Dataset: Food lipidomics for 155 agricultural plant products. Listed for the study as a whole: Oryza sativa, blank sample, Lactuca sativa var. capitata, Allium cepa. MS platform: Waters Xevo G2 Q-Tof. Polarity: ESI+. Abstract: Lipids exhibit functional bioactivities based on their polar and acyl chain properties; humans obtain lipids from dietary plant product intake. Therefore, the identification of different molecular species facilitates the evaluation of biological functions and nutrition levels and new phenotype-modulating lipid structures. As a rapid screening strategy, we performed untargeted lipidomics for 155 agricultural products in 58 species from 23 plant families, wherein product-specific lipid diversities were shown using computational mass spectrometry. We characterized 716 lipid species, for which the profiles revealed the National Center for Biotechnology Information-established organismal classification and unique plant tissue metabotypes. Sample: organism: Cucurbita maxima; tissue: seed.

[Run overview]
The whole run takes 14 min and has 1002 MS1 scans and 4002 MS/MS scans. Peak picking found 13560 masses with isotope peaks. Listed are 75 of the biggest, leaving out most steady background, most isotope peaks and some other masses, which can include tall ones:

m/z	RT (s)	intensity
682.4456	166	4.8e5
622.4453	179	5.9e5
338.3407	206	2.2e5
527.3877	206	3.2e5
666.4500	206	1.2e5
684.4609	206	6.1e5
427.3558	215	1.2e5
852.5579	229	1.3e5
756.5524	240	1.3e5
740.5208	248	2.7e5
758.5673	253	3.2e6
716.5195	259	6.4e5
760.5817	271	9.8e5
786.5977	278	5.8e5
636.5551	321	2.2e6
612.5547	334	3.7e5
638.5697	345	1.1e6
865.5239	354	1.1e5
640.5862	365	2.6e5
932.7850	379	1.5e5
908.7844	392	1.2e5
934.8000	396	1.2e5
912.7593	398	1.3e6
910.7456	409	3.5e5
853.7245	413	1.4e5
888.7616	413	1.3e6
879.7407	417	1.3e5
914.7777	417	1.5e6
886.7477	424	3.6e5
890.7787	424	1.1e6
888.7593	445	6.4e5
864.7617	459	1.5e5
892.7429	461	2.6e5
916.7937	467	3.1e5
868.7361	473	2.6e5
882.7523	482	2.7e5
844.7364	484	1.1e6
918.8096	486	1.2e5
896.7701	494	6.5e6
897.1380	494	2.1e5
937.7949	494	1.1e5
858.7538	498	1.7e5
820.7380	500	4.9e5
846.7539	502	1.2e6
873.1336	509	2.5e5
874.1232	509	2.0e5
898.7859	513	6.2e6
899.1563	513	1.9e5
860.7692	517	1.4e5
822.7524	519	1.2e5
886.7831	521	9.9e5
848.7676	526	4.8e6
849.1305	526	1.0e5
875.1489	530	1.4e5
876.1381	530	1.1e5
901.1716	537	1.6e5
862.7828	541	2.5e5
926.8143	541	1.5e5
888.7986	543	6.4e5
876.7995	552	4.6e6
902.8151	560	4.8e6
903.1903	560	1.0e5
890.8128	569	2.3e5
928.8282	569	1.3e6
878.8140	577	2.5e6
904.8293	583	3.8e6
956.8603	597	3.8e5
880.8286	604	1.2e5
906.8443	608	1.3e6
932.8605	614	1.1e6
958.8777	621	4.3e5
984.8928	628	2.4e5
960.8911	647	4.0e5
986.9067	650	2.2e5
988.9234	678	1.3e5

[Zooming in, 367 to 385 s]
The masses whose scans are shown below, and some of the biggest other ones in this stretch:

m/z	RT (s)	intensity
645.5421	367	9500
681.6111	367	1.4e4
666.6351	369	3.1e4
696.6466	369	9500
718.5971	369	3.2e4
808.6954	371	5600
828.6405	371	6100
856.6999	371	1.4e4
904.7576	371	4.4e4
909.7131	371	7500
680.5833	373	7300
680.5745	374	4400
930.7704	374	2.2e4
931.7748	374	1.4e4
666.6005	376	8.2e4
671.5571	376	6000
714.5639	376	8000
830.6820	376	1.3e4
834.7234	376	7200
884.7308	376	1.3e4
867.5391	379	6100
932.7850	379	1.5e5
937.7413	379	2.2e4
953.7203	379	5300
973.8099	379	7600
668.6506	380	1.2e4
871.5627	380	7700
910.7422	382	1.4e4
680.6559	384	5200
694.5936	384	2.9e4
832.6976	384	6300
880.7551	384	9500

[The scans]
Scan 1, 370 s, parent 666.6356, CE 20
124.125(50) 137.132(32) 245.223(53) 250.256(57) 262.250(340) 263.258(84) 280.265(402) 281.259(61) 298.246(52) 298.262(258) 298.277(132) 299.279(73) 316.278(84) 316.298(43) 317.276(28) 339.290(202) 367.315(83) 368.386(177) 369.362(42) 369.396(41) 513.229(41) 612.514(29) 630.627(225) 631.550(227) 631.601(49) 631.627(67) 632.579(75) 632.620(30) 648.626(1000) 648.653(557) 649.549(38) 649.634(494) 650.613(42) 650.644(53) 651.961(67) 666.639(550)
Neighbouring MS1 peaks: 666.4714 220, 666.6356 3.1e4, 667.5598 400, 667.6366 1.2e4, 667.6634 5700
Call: Likely formula C42H83NO4 ([M+H]+, ion C42H84NO4+). Likely class: Sphingolipids. A better scan would help confirm this.
Peaks: 666.639 precursor; 650.613 C41H80NO4+ (CH4 lost); 648.626 C42H82NO3+ (H2O lost); 631.601 C42H79O3+ (H2O + NH3 lost); 368.386 C24H50NO+; 339.290 C21H39O3+; 280.265 C18H34NO+

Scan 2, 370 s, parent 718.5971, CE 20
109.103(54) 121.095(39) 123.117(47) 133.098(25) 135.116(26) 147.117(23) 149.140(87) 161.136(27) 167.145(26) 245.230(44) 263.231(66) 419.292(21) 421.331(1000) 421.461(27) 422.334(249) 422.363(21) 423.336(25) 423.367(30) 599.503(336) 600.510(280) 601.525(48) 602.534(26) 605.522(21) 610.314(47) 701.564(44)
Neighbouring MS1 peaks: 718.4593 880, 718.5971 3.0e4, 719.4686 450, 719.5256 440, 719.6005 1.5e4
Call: Likely formula C44H76O6 ([M+NH4]+, ion C44H80NO6+). Likely class: Glycerolipids.
Peaks: 599.503 C39H67O4+; 421.331 C26H45O4+; 123.117 C9H15+

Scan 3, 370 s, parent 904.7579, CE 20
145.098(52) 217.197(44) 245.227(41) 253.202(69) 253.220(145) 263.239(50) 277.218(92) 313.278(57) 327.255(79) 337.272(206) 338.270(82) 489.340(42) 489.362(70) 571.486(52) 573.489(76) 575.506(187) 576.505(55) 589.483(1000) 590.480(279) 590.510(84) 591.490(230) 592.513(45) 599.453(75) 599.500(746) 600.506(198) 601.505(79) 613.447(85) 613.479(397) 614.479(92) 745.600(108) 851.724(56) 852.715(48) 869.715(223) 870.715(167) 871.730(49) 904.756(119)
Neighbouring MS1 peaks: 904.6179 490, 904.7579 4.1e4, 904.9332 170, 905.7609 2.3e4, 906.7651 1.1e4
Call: Best ion formula, uncertain: C55H102NO8+. A better scan would help confirm this.
Peaks: 904.756 precursor; 870.715 C54H96NO7+; 745.600 C46H81O7+; 599.500 C39H67O4+; 599.453 C34H63O8+; 592.513 C33H70NO7+; 590.480 C36H64NO5+; 589.483 C37H65O5+; 575.506 C37H67O4+; 573.489 C37H65O4+; 489.340 C26H49O8+; 338.270 C20H36NO3+; 337.272 C21H37O3+; 327.255 C19H35O4+; 277.218 C18H29O2+; 263.239 C18H31O+; 245.227 C18H29+; 217.197 C16H25+

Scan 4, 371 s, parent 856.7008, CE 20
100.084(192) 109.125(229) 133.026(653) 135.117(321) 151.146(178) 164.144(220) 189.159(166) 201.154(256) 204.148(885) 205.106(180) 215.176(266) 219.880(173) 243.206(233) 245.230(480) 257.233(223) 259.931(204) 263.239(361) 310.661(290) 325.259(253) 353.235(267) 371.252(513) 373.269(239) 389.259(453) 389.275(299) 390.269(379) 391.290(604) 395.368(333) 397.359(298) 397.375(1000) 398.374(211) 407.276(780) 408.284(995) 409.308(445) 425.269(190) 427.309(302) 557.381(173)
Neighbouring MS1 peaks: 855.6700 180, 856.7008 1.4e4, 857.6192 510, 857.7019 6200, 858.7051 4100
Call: Ion formula C53H94NO7+; adduct and structure open. A better scan would help confirm this. Much of the strong signal is not assigned to this ion.

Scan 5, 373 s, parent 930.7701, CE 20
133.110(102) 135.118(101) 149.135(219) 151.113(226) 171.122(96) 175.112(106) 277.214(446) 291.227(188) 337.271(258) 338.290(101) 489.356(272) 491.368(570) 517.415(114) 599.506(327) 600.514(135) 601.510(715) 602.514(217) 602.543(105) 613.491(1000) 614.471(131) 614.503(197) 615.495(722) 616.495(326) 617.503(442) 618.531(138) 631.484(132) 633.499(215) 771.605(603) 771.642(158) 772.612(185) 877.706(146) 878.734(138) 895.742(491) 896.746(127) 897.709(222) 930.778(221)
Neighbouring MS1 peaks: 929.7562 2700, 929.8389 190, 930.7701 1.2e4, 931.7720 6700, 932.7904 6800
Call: Ion formula C57H104NO8+; adduct and structure open. Likely class: Glycerolipids.
Peaks: 930.778 precursor; 895.742 C57H99O7+ (H2O + NH3 lost); 878.734 C57H98O6+•; 772.612 C47H82NO7+; 771.642 C48H85NO6+•; 771.605 C47H81NO7+•; 633.499 C38H67NO6+•; 631.484 C38H65NO6+•; 618.531 C35H72NO7+; 616.495 C38H66NO5+; 615.495 C39H67O5+; 614.503 C35H68NO7+; 601.510 C38H67NO4+•; 600.514 C39H68O4+•; 599.506 C39H67O4+; 517.415 C32H55NO4+•; 491.368 C37H47+; 489.356 C30H49O5+; 277.214 C18H29O2+; 175.112 C12H15O+

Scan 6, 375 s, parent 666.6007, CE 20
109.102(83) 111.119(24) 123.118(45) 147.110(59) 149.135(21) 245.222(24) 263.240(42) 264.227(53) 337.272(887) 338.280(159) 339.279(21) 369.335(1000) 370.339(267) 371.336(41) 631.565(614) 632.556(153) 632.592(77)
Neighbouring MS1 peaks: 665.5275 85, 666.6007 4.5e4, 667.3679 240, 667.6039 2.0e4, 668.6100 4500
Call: Lipid: DG 18:2_20:0 (C41H76O5, [M+NH4]+).
Peaks: 631.565 C41H75O4+ (H2O + NH3 lost); 369.335 C23H45O3+; 337.272 C21H37O3+; 109.102 C8H13+

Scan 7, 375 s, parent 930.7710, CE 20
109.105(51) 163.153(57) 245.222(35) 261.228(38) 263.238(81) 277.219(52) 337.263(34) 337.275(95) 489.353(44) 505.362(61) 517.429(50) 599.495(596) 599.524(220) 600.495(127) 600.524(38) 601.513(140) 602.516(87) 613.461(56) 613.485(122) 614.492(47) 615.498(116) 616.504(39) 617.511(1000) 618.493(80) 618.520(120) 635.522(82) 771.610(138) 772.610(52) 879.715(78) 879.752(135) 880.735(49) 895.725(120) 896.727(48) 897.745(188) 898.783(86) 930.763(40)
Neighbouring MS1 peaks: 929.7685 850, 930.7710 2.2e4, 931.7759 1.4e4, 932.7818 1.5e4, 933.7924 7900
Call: Best ion formula, uncertain: C57H104NO8+.
Peaks: 897.745 C56H99NO7+•; 880.735 C56H98NO6+; 879.752 C53H101NO8+•; 772.610 C47H82NO7+; 771.610 C48H83O7+; 635.522 C39H71O6+; 618.520 C39H70O5+•; 618.493 C34H68NO8+; 617.511 C39H69O5+; 615.498 C39H67O5+; 613.485 C39H65O5+; 602.516 C38H68NO4+; 599.524 C36H71O6+; 599.495 C38H65NO4+•; 517.429 C33H57O4+; 489.353 C37H45+; 337.275 C21H37O3+; 263.238 C18H31O+

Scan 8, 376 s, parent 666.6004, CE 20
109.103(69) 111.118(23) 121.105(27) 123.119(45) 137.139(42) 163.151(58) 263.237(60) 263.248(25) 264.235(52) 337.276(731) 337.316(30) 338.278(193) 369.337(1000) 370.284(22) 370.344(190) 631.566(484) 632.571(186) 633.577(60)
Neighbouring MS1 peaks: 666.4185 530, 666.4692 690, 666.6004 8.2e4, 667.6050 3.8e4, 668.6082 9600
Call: Fragments are those of a diacylglycerol. Mass fits DG 18:2_20:0, C41H76O5, as [M+NH4]+.
Peaks: 631.566 C41H75O4+ (H2O + NH3 lost); 369.337 C23H45O3+; 337.276 C21H37O3+; 263.237 C18H31O+

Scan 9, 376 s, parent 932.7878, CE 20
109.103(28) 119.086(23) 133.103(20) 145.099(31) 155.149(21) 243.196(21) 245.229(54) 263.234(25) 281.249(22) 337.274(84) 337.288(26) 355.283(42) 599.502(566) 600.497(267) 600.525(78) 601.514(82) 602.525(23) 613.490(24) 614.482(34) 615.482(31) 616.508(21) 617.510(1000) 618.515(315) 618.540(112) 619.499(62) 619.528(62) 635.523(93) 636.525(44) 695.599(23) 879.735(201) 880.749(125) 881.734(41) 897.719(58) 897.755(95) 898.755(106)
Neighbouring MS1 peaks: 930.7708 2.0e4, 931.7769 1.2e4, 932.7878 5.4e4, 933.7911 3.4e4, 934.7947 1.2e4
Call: Ion formula C57H106NO8+; adduct and structure open. Likely class: Glycerolipids.
Peaks: 898.755 C56H100NO7+; 897.755 C57H101O7+ (H2O + NH3 lost); 880.749 C57H100O6+•; 635.523 C39H71O6+; 619.528 C39H71O5+; 617.510 C39H69O5+; 600.497 C38H66NO4+; 599.502 C39H67O4+; 355.283 C21H39O4+; 337.274 C21H37O3+

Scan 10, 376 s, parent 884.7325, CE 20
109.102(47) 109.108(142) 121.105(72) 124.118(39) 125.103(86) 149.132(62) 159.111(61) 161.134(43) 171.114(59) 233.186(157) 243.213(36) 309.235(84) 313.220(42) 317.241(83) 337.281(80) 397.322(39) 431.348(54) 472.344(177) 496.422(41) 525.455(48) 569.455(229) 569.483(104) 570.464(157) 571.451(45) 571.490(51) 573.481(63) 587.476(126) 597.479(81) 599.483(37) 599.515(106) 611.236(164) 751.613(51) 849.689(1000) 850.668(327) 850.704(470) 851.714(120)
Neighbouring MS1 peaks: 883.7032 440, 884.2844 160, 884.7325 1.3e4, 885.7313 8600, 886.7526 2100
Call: Ion formula C55H98NO7+; adduct and structure open.

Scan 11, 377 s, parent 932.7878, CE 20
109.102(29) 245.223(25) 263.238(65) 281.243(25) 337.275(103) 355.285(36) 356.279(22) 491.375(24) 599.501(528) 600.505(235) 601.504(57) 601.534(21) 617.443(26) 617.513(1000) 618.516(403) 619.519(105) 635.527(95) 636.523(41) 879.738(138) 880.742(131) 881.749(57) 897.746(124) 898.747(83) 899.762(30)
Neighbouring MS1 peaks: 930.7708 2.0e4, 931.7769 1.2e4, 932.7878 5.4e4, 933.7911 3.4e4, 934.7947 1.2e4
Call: Likely formula C57H102O8 ([M+NH4]+, ion C57H106NO8+). Likely class: Glycerolipids.
Peaks: 898.747 C56H100NO7+; 880.742 C56H98NO6+; 879.738 C57H99O6+ (2 H2O + NH3 lost); 636.523 C38H70NO6+; 635.527 C39H71O6+; 617.513 C39H69O5+; 599.501 C39H67O4+; 337.275 C21H37O3+; 263.238 C18H31O+

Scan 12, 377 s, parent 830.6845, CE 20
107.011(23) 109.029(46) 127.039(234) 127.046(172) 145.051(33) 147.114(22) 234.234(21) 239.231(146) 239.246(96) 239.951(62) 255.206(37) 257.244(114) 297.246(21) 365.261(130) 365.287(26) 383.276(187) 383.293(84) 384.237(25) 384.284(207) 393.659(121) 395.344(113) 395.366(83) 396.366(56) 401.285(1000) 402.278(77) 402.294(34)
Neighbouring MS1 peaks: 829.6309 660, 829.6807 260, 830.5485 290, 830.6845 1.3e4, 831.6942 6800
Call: Likely formula C51H88O7 ([M+NH4]+, ion C51H92NO7+).
Peaks: 402.278 C28H36NO+; 401.285 C29H37O+; 395.366 C29H47+; 383.293 C26H39O2+; 383.276 C29H35+; 127.039 C6H7O3+; 109.029 C6H5O2+

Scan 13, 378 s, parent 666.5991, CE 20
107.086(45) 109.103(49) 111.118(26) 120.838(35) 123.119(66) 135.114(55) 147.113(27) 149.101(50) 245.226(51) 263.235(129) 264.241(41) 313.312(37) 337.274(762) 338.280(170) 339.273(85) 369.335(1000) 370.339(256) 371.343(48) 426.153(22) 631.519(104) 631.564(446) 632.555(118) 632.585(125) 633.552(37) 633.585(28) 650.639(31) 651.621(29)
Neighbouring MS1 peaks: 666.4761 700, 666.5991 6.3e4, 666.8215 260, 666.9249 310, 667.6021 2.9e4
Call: Lipid: DG 18:2_20:0 (C41H76O5, [M+NH4]+).
Peaks: 631.564 C41H75O4+ (H2O + NH3 lost); 369.335 C23H45O3+; 337.274 C21H37O3+; 263.235 C18H31O+; 245.226 C18H29+; 107.086 C8H11+

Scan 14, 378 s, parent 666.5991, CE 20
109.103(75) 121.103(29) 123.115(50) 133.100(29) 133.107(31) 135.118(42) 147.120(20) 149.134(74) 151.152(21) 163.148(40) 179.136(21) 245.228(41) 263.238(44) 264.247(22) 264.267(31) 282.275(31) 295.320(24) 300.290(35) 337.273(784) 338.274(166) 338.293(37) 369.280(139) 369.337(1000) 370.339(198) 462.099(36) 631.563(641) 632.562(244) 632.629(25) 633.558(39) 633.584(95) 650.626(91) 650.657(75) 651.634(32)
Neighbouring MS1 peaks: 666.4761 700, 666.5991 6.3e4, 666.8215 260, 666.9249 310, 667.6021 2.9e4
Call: Ion formula C41H80NO5+; adduct and structure open. Likely class: Glycerolipids.
Peaks: 632.562 C40H74NO4+; 631.563 C41H75O4+ (H2O + NH3 lost); 369.337 C23H45O3+; 337.273 C21H37O3+; 263.238 C18H31O+

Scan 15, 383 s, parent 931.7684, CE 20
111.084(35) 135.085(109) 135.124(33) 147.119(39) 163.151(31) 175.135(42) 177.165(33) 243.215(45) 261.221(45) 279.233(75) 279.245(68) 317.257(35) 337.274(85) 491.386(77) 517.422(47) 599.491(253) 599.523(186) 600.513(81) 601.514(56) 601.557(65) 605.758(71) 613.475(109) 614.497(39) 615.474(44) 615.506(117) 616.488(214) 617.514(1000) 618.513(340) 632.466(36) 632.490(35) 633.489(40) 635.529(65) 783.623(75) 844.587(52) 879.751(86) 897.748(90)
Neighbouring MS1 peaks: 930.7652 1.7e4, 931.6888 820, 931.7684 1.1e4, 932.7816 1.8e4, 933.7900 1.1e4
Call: Best ion formula, uncertain: C57H104NO8+. The selected precursor is its M+1 isotope peak.

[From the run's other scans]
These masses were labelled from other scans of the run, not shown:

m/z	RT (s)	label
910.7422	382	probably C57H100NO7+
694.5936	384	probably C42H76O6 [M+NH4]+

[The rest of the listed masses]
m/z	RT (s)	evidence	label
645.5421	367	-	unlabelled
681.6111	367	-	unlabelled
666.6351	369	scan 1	probably C42H83NO4 [M+H]+
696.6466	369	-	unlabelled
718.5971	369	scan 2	probably C44H76O6 [M+NH4]+
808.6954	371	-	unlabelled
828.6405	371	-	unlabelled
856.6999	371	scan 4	probably C53H94NO7+ (the spectrum may be mixed)
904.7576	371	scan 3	tentatively C55H102NO8+
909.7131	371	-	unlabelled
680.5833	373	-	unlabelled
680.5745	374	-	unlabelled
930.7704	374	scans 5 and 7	C57H104NO8+
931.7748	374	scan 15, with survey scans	probably an isotope peak of 930.7704
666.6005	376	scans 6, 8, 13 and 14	DG 18:2_20:0, C41H76O5 [M+NH4]+
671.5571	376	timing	probably [M+Na]+ of the molecule that gives 666.6005 (DG 18:2_20:0)
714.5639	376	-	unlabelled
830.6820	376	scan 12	probably C51H88O7 [M+NH4]+
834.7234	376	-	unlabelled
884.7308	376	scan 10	probably C55H98NO7+
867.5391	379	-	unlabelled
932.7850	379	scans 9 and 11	probably C57H102O8 [M+NH4]+
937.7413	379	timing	probably [M+Na]+ of the molecule that gives 932.7850 (C57H102O8)
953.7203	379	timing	probably [M+K]+ of the molecule that gives 932.7850 (C57H102O8)
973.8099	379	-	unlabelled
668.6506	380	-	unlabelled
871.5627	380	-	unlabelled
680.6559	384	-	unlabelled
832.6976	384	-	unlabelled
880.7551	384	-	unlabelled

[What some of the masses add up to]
- At 376 s, 2 masses probably come from one molecule, DG 18:2_20:0 (C41H76O5): 666.6005 [M+NH4]+ and 671.5571 [M+Na]+.
- At 379 s, 3 masses probably come from one molecule, C57H102O8: 932.7850 [M+NH4]+, 937.7413 [M+Na]+ and 953.7203 [M+K]+.